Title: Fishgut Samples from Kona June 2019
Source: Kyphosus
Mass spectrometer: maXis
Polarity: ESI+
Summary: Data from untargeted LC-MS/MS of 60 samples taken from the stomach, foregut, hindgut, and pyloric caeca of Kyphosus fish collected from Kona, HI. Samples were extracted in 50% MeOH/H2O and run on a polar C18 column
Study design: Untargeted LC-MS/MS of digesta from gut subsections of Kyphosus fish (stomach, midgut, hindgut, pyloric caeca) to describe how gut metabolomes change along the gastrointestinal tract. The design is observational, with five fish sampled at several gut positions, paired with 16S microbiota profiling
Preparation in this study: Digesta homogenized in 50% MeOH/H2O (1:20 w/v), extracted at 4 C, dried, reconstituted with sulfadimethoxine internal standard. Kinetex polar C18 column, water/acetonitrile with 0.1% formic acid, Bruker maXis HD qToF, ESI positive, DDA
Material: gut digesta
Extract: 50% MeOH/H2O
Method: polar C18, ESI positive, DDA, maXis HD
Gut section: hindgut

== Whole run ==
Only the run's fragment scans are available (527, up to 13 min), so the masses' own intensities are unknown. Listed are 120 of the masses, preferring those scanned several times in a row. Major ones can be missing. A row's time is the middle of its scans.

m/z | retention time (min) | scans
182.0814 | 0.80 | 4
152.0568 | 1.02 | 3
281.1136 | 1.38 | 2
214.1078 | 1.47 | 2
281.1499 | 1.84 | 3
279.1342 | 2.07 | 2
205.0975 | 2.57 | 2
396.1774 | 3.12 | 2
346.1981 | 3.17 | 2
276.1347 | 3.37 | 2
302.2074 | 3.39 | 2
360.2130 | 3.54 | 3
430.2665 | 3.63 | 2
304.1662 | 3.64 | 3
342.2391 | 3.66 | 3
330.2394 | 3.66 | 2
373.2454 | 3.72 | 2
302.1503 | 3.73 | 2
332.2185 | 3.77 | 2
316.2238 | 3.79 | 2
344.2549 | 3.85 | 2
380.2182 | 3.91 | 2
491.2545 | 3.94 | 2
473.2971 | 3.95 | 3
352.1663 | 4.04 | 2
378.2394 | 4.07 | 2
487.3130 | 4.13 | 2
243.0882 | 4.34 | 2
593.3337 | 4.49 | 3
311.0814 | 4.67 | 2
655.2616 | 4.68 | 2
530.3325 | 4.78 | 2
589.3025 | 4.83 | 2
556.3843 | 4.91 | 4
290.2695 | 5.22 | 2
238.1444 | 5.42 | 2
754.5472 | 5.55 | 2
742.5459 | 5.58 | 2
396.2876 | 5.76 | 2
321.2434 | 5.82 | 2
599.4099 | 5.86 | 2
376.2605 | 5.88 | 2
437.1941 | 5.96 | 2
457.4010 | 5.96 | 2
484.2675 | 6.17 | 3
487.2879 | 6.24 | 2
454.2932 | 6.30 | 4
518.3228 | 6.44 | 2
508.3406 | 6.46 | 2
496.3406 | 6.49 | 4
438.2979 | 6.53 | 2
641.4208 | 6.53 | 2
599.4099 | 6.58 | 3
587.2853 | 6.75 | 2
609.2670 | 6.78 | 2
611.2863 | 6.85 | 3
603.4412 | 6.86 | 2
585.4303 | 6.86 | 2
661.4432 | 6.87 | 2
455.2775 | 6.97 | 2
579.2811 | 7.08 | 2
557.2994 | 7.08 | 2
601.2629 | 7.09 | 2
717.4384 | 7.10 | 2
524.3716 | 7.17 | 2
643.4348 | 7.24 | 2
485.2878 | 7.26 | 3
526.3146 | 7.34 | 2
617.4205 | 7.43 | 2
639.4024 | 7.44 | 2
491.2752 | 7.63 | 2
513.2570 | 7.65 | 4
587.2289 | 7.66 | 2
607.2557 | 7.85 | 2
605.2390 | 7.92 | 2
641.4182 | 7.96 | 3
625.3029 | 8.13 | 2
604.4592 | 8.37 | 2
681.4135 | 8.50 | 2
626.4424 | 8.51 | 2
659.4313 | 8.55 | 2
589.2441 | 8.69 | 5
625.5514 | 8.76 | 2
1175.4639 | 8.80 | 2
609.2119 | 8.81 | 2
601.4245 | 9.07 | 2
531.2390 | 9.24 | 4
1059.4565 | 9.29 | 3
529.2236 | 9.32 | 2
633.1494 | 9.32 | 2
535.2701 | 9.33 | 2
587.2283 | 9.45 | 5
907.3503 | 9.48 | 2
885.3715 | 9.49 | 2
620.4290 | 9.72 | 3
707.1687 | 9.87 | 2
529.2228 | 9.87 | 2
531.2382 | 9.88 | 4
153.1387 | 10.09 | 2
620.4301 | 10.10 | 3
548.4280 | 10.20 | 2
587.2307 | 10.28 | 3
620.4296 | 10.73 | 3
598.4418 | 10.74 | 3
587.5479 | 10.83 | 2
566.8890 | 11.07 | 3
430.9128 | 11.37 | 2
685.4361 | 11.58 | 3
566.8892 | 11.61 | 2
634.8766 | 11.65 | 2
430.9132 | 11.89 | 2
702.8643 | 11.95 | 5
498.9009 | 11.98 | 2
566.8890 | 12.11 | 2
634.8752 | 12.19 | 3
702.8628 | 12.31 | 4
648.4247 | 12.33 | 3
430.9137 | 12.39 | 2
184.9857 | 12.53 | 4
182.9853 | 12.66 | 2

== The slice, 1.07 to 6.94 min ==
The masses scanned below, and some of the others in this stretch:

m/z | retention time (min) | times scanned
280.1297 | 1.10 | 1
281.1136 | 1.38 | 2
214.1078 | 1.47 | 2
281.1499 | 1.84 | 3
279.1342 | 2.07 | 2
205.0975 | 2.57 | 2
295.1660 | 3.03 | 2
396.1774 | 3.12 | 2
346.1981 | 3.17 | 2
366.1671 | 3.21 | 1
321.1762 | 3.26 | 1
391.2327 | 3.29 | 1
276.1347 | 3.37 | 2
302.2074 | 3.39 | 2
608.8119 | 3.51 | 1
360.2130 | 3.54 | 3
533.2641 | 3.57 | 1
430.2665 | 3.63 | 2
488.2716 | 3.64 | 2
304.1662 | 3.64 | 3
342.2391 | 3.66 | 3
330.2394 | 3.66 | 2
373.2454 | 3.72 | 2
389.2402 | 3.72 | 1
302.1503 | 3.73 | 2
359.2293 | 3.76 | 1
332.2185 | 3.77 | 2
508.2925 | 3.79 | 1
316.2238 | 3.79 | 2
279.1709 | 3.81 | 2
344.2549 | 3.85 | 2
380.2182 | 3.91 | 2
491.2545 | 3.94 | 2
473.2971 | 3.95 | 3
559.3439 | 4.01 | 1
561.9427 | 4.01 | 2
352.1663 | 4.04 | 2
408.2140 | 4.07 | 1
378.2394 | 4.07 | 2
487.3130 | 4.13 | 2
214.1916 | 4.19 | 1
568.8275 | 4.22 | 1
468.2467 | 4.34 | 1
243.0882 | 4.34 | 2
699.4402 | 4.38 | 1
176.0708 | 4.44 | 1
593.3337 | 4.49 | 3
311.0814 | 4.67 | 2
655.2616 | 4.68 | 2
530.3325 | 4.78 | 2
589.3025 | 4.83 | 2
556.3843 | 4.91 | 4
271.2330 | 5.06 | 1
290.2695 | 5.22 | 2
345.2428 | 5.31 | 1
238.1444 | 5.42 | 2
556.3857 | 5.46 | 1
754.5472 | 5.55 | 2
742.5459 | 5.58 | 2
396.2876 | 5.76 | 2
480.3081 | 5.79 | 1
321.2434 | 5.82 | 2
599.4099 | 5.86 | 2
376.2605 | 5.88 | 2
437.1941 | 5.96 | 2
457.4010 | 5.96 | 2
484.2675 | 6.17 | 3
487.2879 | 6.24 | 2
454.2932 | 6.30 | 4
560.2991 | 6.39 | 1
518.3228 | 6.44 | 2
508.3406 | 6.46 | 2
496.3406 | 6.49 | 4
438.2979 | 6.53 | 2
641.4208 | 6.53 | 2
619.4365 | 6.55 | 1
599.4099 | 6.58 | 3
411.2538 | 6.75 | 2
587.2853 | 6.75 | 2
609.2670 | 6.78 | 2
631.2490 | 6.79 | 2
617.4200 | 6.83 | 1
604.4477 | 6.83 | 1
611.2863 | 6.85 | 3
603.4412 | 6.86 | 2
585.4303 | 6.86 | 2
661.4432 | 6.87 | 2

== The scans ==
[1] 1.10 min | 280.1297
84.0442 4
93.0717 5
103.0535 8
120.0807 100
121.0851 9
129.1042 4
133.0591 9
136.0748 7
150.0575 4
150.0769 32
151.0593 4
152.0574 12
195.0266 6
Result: Tentatively Phe-Asn, NC(=O)CC(NC(=O)C(N)Cc1ccccc1)C(=O)O or a related isomer (C13H17N3O4, [M+H]+). Estimated probability 0.62.
Peak formulas, by exact mass: 152.0574 = C7H8N2O2+•; 150.0769 = C5H12NO4+; 120.0807 = C8H10N+; 103.0535 = C8H7+; 84.0442 = C4H6NO+

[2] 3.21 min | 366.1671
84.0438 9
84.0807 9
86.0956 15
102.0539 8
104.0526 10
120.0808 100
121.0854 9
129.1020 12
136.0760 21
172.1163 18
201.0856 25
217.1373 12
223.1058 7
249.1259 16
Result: Low-mass fragments fit 136.0760 C8H10NO+, 120.0808 C8H10N+, 84.0807 C5H10N+, 84.0438 C4H6NO+. No confident formula. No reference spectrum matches.

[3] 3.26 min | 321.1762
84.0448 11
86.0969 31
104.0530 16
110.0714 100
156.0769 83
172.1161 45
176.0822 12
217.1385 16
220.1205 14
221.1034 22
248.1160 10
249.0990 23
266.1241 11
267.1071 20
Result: Low-mass fragments fit 156.0769 C6H10N3O2+, 110.0714 C5H8N3+, 86.0969 C5H12N+, 84.0448 C4H6NO+. No confident formula. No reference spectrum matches.

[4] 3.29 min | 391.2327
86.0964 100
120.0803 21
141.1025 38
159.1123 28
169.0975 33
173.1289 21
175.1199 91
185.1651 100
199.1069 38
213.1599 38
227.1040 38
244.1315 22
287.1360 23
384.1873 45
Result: Low-mass fragments fit 173.1289 C8H17N2O2+, 169.0975 C8H13N2O2+, 141.1025 C7H13N2O+, 120.0803 C8H10N+, 86.0964 C5H12N+. No confident formula. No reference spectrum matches.

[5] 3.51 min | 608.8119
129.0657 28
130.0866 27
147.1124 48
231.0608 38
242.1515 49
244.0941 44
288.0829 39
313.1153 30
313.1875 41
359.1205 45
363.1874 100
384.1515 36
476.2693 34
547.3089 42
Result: Low-mass fragments fit 147.1124 C6H15N2O2+, 130.0866 C6H12NO2+, 129.0657 C5H9N2O2+. No confident formula. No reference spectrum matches.

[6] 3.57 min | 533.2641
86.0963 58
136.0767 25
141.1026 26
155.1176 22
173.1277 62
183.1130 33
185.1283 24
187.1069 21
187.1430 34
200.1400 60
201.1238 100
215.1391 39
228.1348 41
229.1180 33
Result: Low-mass fragments fit 141.1026 C7H13N2O+, 86.0963 C5H12N+. No confident formula. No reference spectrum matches.

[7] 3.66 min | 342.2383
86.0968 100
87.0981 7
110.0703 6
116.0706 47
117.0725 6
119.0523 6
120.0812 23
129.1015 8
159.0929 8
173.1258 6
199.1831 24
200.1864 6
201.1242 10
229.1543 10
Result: Likely diprotin A, CCC(C)C(N)C(=O)N1CCCC1C(=O)NC(C(=O)O)C(C)CC or a close isomer (C17H31N3O4, [M+H]+). A better scan would help confirm this. Estimated probability 0.76.
Peak formulas, by exact mass: 229.1543 = C11H21N2O3+; 201.1242 = C9H17N2O3+; 129.1015 = C6H13N2O+; 120.0812 = C8H10N+; 116.0706 = C5H10NO2+; 86.0968 = C5H12N+
Possible structures for C17H31N3O4 [M+H]+ (probability): diprotin A, CCC(C)C(N)C(=O)N1CCCC1C(=O)NC(C(=O)O)C(C)CC 0.14; Leu-Pro-Ile, CCC(C)C(NC(=O)C1CCCN1C(=O)C(N)CC(C)C)C(=O)O 0.05; Ile-Pro-Leu, CCC(C)C(N)C(=O)N1CCCC1C(=O)NC(CC(C)C)C(=O)O 0.04; Leu-Pro-Leu, CC(C)CC(N)C(=O)N1CCCC1C(=O)NC(CC(C)C)C(=O)O 0.04; not listed 0.73

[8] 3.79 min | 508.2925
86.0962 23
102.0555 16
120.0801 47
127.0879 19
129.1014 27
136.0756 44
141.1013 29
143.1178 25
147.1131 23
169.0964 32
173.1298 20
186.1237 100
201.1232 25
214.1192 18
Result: Low-mass fragments fit 147.1131 C6H15N2O2+, 102.0555 C4H8NO2+, 86.0962 C5H12N+. No confident formula. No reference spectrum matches.

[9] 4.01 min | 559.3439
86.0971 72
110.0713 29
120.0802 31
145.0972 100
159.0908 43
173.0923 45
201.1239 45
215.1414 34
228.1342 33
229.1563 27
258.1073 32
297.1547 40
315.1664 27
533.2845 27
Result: Tentative composition C25H47N6O8+. A better scan would help confirm this. Estimated probability 0.54.
Peak formulas, by exact mass: 315.1664 = C13H23N4O5+; 297.1547 = C12H25O8+; 228.1342 = C10H18N3O3+; 215.1414 = C13H17N3+•; 201.1239 = C9H17N2O3+; 173.0923 = C7H13N2O3+; 145.0972 = C6H13N2O2+; 120.0802 = C8H10N+; 110.0713 = C5H8N3+; 86.0971 = C5H12N+

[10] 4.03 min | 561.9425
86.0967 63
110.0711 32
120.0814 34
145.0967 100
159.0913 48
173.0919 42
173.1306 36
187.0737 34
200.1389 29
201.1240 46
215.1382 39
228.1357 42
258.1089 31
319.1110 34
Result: Low-mass fragments fit 173.0919 C7H13N2O3+, 159.0913 C10H11N2+, 145.0967 C6H13N2O2+, 120.0814 C8H10N+, 110.0711 C5H8N3+, 86.0967 C5H12N+. No confident formula. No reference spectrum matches.

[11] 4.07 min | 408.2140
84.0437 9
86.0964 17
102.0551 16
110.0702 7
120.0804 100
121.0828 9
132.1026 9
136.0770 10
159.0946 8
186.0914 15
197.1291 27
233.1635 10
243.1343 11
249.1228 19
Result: Tentatively Phe-Ile-Glu, CCC(C)C(NC(=O)C(N)Cc1ccccc1)C(=O)NC(CCC(=O)O)C(=O)O or a related isomer (C20H29N3O6, [M+H]+). Estimated probability 0.52.
Peak formulas, by exact mass: 249.1228 = C13H17N2O3+; 243.1343 = C11H19N2O4+; 197.1291 = C10H17N2O2+; 186.0914 = C12H12NO+; 132.1026 = C6H14NO2+; 120.0804 = C8H10N+; 102.0551 = C4H8NO2+; 86.0964 = C5H12N+; 84.0437 = C4H6NO+

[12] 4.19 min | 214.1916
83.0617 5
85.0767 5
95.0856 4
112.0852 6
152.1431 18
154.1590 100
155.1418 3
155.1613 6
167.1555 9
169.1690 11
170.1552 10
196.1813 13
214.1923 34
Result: Likely formula C11H23N3O ([M+H]+, ion C11H24N3O+). Estimated probability 0.84.
Peak formulas, by exact mass: 214.1923 = C11H24N3O+ (precursor); 196.1813 = C11H22N3+ (H2O lost); 170.1552 = C10H20NO+ (CH4N2 lost); 167.1555 = C10H19N2+ (CH5NO lost); 154.1590 = C10H20N+ (CH4N2O lost); 152.1431 = C10H18N+ (CH6N2O lost); 95.0856 = C7H11+; 85.0767 = C4H9N2+

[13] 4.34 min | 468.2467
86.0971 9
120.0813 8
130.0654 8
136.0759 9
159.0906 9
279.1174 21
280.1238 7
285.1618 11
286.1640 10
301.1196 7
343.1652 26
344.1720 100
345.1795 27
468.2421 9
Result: Low-mass fragments fit 136.0759 C8H10NO+, 130.0654 C9H8N+, 120.0813 C8H10N+, 86.0971 C5H12N+. No confident formula. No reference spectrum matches.

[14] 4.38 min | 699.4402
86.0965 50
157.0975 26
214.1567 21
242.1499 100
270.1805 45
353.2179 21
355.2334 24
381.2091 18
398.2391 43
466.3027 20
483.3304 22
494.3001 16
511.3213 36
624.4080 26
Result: Precursor loses C2H5NO2 to 624.4080. Low-mass fragments fit 157.0975 C7H13N2O2+, 86.0965 C5H12N+. No confident formula. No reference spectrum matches.

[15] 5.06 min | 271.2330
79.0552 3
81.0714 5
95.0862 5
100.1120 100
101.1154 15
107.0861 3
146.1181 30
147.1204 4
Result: No confident formula. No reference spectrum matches.

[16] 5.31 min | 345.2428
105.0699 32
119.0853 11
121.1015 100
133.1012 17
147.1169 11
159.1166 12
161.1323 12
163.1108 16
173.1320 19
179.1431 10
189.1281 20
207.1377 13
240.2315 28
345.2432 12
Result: Ion formula C22H33O3+; adduct and structure open. Estimated probability 0.99.
Peak formulas, by exact mass: 345.2432 = C22H33O3+ (precursor); 207.1377 = C13H19O2+; 189.1281 = C13H17O+; 179.1431 = C12H19O+; 173.1320 = C13H17+; 161.1323 = C12H17+; 159.1166 = C12H15+; 147.1169 = C11H15+; 133.1012 = C10H13+; 121.1015 = C9H13+; 119.0853 = C9H11+; 105.0699 = C8H9+

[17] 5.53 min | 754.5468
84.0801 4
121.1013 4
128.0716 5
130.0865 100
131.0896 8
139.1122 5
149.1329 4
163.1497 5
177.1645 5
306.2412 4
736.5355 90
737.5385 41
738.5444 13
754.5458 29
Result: Precursor loses H2O to 736.5355. Low-mass fragments fit 130.0865 C6H12NO2+. No confident formula. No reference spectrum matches.

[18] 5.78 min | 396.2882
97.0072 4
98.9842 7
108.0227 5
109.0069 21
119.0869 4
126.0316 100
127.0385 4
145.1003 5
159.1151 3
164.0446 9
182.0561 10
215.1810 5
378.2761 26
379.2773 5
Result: Tentative formulas, best first: C19H43NO5P+ 0.87. If right, neutral C19H42NO5P, [M+H]+. Assuming C19H43NO5P+: peaks explained: 378.2761 C19H41NO4P+, 126.0316 C2H9NO3P+, 98.9842 H4O4P+. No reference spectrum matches.

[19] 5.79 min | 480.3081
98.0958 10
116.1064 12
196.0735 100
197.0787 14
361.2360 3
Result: Likely the lipid LPC 15:1 (C23H46NO7P, [M+H]+). Estimated probability 0.85.
Peak formulas, by exact mass: 196.0735 = C6H15NO4P+; 116.1064 = C6H14NO+; 98.0958 = C6H12N+

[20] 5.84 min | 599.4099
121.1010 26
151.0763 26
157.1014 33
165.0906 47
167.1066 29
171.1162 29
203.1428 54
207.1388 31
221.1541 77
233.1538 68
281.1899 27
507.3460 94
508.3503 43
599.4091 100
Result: Ion formula C40H55O4+; adduct and structure open. Estimated probability 0.95. Class: Prenol lipids.
Peak formulas, by exact mass: 599.4091 = C40H55O4+ (precursor); 507.3460 = C33H47O4+ (C7H8 lost); 281.1899 = C20H25O+; 233.1538 = C15H21O2+; 221.1541 = C14H21O2+; 207.1388 = C13H19O2+; 203.1428 = C14H19O+; 171.1162 = C13H15+; 167.1066 = C10H15O2+; 165.0906 = C10H13O2+; 157.1014 = C12H13+; 151.0763 = C9H11O2+; 121.1010 = C9H13+

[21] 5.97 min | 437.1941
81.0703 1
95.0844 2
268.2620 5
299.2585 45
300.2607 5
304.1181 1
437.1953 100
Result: Tentative composition C24H30NaO6+. A better scan would help confirm this.

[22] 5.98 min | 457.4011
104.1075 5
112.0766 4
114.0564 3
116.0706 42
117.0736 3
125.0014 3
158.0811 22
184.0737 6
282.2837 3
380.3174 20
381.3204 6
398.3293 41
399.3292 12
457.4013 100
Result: Low-mass fragments fit 116.0706 C5H10NO2+, 112.0766 C6H10NO+, 104.1075 C5H14NO+. No confident formula. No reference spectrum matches.

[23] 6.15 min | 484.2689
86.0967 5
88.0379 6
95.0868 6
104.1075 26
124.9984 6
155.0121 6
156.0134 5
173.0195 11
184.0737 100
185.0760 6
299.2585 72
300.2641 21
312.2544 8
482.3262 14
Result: Tentatively the lipid LPS 15:0 (C21H42NO9P, [M+H]+). Estimated probability 0.64.
Peak formulas, by exact mass: 312.2544 = C18H34NO3+; 299.2585 = C18H35O3+; 184.0737 = C5H15NO4P+; 104.1075 = C5H14NO+; 86.0967 = C5H12N+

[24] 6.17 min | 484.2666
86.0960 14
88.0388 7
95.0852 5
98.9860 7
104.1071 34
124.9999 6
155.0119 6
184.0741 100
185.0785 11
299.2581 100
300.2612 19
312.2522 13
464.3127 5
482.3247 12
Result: Tentatively the lipid LPS 15:0 (C21H42NO9P, [M+H]+). Estimated probability 0.64.
Peak formulas, by exact mass: 299.2581 = C18H35O3+; 184.0741 = C5H15NO4P+; 124.9999 = C2H6O4P+; 104.1071 = C5H14NO+; 95.0852 = C7H11+; 88.0388 = C3H6NO2+; 86.0960 = C5H12N+

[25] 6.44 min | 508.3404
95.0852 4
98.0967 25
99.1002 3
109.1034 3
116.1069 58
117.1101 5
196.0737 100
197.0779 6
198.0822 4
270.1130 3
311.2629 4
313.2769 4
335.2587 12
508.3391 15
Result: Ion formula C25H51NO7P+; adduct and structure open. Estimated probability 0.97. Class: Glycerophospholipids.
Peak formulas, by exact mass: 508.3391 = C25H51NO7P+ (precursor); 196.0737 = C6H15NO4P+; 116.1069 = C6H14NO+; 98.0967 = C6H12N+; 95.0852 = C7H11+
Possible structures for C25H50NO7P [M+H]+ (probability): CCCCCCCCCCCCCCCC(=O)OCC(O)COP(=O)([O-])OC1CC[N+](C)(C)C1 (in silico) 0.12; not listed 0.88

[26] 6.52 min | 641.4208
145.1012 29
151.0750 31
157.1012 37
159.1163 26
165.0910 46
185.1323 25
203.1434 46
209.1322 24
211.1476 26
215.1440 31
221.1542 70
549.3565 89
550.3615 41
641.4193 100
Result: Tentative composition C40H58NaO5+. This ion alone may not settle the call. Estimated probability 0.69.
Peak formulas, by exact mass: 641.4193 = C40H58NaO5+ (precursor); 221.1542 = C14H21O2+; 215.1440 = C15H19O+; 211.1476 = C16H19+; 209.1322 = C16H17+; 203.1434 = C14H19O+; 185.1323 = C14H17+; 165.0910 = C10H13O2+; 159.1163 = C12H15+; 157.1012 = C12H13+; 151.0750 = C9H11O2+; 145.1012 = C11H13+

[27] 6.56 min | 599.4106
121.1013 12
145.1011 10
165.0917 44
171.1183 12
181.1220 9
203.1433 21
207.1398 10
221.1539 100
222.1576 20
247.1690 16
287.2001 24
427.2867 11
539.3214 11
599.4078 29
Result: Tentative composition C40H55O4+. Estimated probability 0.76.
Peak formulas, by exact mass: 599.4078 = C40H55O4+ (precursor); 427.2867 = C27H39O4+; 287.2001 = C19H27O2+; 247.1690 = C16H23O2+; 221.1539 = C14H21O2+; 203.1433 = C14H19O+; 181.1220 = C11H17O2+; 165.0917 = C10H13O2+; 145.1011 = C11H13+; 121.1013 = C9H13+

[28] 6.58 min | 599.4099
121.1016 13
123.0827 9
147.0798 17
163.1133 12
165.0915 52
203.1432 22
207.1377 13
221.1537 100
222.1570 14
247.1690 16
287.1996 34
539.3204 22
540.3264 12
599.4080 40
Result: Tentative composition C40H55O4+. Estimated probability 0.76.
Peak formulas, by exact mass: 599.4080 = C40H55O4+ (precursor); 247.1690 = C16H23O2+; 221.1537 = C14H21O2+; 207.1377 = C13H19O2+; 203.1432 = C14H19O+; 165.0915 = C10H13O2+; 147.0798 = C10H11O+; 121.1016 = C9H13+

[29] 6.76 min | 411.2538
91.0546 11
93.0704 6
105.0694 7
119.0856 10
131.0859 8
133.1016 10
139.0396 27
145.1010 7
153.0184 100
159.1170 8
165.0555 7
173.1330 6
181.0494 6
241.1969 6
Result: Tentatively CCC=CCC=CCC=CCC=CCC=CCCCC(=O)c1c(O)cc(O)cc1O or a related isomer (C26H34O4, [M+H]+). Estimated probability 0.52.
Peak formulas, by exact mass: 181.0494 = C9H9O4+; 173.1330 = C13H17+; 165.0555 = C9H9O3+; 159.1170 = C12H15+; 153.0184 = C7H5O4+; 145.1010 = C11H13+; 139.0396 = C7H7O3+; 133.1016 = C10H13+; 131.0859 = C10H11+; 119.0856 = C9H11+; 105.0694 = C8H9+; 93.0704 = C7H9+; 91.0546 = C7H7+
Possible structures (probability): CCC=CCC=CCC=CCC=CCC=CCCCC(=O)c1c(O)cc(O)cc1O as [M+H]+ 0.48; CCCC(O)CC=CCC=CCC=CCC=CCCCC(=O)c1c(O)cc(O)cc1O as [M+H-H2O]+ 0.03; not listed 0.49

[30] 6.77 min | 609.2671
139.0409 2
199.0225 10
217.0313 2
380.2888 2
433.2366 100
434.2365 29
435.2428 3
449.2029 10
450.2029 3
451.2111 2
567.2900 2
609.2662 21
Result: Likely formula C32H42O10 ([M+Na]+, ion C32H42NaO10+). Estimated probability 0.87.
Peak formulas, by exact mass: 609.2662 = C32H42NaO10+ (precursor); 433.2366 = C26H34NaO4+; 199.0225 = C6H8NaO6+

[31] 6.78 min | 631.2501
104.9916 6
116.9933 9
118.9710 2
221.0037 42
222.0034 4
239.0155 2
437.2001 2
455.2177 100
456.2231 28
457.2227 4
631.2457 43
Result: Appears at about the same time as scan 30, and the two masses fit one molecule, C32H42O10, as [M+Na]+ there and [M+2Na-H]+ here. From this scan alone: Precursor loses C6H8O6 to 455.2177. Tentative formulas, best first: C31H39N2O12+ 0.09. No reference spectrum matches.

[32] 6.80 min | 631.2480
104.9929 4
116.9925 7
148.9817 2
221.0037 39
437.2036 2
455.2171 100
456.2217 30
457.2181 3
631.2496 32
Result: Elutes with scan 30, and the two masses fit one molecule, C32H42O10, as [M+Na]+ there and [M+2Na-H]+ here. From this scan alone: Precursor loses C6H8O6 to 455.2171. Tentative formulas, best first: C29H40N2NaO12+ 0.09. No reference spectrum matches.

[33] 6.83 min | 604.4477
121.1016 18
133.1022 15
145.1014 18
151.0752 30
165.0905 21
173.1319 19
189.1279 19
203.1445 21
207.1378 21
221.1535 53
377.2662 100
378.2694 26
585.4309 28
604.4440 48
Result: Tentative composition C40H59O4+. The selected precursor is its M+1 isotope peak. Estimated probability 0.70.

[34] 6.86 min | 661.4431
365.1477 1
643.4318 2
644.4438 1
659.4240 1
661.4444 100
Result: Tentative composition C40H62NaO6+. A better scan would help confirm this. Estimated probability 0.69.
Peak formulas, by exact mass: 661.4444 = C40H62NaO6+ (precursor); 644.4438 = C40H61NaO5+•; 643.4318 = C40H60NaO5+ (H2O lost)

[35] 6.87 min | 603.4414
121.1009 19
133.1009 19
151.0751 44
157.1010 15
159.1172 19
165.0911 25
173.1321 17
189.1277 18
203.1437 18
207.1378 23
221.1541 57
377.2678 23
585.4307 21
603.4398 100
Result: Tentative composition C40H59O4+. Estimated probability 0.89. Class: Prenol lipids.
Peak formulas, by exact mass: 603.4398 = C40H59O4+ (precursor); 585.4307 = C40H57O3+ (H2O lost); 377.2678 = C23H37O4+; 221.1541 = C14H21O2+; 207.1378 = C13H19O2+; 203.1437 = C14H19O+; 189.1277 = C13H17O+; 173.1321 = C13H17+; 165.0911 = C10H13O2+; 159.1172 = C12H15+; 157.1010 = C12H13+; 151.0751 = C9H11O2+; 133.1009 = C10H13+; 121.1009 = C9H13+

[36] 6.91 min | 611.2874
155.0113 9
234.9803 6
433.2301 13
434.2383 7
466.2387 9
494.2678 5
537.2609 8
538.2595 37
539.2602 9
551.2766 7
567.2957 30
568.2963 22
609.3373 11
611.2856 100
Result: Likely formula C35H38N4O6 ([M+H]+, ion C35H39N4O6+). A better scan would help confirm this. Estimated probability 0.89.
Peak formulas, by exact mass: 611.2856 = C35H39N4O6+ (precursor); 567.2957 = C34H39N4O4+ (CO2 lost); 551.2766 = C34H37N3O4+•; 538.2595 = C34H36NO5+ (CH3N3O lost); 537.2609 = C33H35N3O4+•; 466.2387 = C31H32NO3+; 433.2301 = C30H29N2O+

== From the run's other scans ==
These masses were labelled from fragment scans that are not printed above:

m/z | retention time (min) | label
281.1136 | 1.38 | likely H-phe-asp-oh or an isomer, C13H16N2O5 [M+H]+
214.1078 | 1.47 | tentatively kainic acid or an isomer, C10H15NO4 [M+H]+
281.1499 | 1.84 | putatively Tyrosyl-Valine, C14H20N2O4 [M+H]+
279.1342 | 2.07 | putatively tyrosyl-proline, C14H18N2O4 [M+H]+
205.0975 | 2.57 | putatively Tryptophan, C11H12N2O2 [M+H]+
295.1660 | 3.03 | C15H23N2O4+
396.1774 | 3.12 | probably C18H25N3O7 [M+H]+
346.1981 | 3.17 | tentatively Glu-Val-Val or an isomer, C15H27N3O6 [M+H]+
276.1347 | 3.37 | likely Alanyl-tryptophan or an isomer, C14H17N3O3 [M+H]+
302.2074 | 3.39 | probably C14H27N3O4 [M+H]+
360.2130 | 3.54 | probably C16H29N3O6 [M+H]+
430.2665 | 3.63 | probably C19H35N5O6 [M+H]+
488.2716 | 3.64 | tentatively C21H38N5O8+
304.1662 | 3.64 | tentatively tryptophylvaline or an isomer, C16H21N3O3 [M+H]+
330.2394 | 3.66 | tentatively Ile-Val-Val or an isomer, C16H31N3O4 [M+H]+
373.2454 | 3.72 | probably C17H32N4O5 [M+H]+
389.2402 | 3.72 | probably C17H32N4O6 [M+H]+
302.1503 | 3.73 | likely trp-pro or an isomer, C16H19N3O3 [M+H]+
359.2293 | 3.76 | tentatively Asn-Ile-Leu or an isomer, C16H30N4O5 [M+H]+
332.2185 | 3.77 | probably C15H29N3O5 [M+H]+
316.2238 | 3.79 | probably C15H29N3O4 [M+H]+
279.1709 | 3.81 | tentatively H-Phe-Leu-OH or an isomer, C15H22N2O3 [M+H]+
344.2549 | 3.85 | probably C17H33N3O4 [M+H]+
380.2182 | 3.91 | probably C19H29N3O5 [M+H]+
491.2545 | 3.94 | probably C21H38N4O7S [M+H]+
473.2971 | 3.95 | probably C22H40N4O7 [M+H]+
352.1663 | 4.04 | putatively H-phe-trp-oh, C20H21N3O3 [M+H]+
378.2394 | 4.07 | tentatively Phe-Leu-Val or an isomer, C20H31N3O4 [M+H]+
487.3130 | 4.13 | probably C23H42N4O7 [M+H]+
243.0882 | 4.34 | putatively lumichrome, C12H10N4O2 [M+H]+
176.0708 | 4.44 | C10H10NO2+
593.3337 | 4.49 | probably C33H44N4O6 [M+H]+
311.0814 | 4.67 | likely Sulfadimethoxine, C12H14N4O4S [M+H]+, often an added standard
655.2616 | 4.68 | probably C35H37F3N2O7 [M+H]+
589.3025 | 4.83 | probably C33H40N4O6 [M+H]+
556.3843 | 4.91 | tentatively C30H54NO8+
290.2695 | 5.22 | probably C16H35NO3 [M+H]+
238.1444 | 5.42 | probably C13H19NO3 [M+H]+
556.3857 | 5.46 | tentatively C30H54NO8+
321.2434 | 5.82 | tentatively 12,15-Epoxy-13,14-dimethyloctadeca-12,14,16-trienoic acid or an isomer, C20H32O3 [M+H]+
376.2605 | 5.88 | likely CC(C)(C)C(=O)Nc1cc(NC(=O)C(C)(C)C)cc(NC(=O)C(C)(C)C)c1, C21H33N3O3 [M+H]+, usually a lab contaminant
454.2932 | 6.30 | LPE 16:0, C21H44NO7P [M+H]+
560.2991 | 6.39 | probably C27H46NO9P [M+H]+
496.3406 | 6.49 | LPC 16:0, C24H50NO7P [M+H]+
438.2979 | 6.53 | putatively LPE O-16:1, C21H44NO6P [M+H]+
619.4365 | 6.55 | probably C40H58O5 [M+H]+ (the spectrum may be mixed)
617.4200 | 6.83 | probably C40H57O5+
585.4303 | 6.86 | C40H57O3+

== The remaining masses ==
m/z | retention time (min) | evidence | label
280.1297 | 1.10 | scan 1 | tentatively Phe-Asn or an isomer, C13H17N3O4 [M+H]+
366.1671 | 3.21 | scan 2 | unknown
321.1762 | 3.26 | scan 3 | unknown
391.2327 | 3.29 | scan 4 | unknown
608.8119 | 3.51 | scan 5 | unknown
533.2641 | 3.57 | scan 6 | unknown
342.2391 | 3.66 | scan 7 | likely diprotin A or an isomer, C17H31N3O4 [M+H]+
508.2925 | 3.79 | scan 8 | unknown
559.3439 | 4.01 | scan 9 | tentatively C25H47N6O8+
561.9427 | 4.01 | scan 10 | unknown
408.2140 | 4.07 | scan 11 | tentatively Phe-Ile-Glu or an isomer, C20H29N3O6 [M+H]+
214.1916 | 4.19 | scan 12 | probably C11H23N3O [M+H]+
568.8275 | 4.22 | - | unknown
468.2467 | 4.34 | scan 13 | unknown
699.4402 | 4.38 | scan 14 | unknown
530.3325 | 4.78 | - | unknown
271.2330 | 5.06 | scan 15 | unknown
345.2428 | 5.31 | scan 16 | C22H33O3+
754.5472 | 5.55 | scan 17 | unknown
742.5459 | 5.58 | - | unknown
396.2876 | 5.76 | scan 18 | unknown
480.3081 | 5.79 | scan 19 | likely LPC 15:1, C23H46NO7P [M+H]+
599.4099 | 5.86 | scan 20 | C40H55O4+
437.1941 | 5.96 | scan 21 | tentatively C24H30NaO6+
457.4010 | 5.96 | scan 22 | unknown
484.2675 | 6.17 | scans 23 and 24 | tentatively LPS 15:0, C21H42NO9P [M+H]+
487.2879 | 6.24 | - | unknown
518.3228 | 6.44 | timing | probably [M+Na]+ of the molecule that gives 496.3406 (LPC 16:0)
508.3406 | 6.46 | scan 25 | C25H51NO7P+
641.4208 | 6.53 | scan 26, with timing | probably [M+Na]+ of the molecule that gives 619.4365 (C40H58O5)
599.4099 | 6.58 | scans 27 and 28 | tentatively C40H55O4+
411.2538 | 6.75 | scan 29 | tentatively CCC=CCC=CCC=CCC=CCC=CCCCC(=O)c1c(O)cc(O)cc1O or an isomer, C26H34O4 [M+H]+
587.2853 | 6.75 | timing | probably [M+H]+ of the molecule that gives 609.2670 (C32H42O10)
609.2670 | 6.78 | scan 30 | probably C32H42O10 [M+Na]+
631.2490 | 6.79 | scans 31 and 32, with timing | probably [M+2Na-H]+ of the molecule that gives 609.2670 (C32H42O10)
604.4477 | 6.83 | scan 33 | perhaps an isotope peak of C40H59O4+
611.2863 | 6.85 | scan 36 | probably C35H38N4O6 [M+H]+
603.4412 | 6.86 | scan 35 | tentatively C40H59O4+
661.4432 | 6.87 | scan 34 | tentatively C40H62NaO6+

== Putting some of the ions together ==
- At 6.49 min, 2 masses probably come from one molecule, LPC 16:0 (C24H50NO7P): 496.3406 [M+H]+ and 518.3228 [M+Na]+.
- At 6.55 min, 2 masses probably come from one molecule, C40H58O5: 619.4365 [M+H]+ and 641.4208 [M+Na]+.
- At 6.78 min, 3 masses probably come from one molecule, C32H42O10: 609.2670 [M+Na]+, 587.2853 [M+H]+ and 631.2490 [M+2Na-H]+.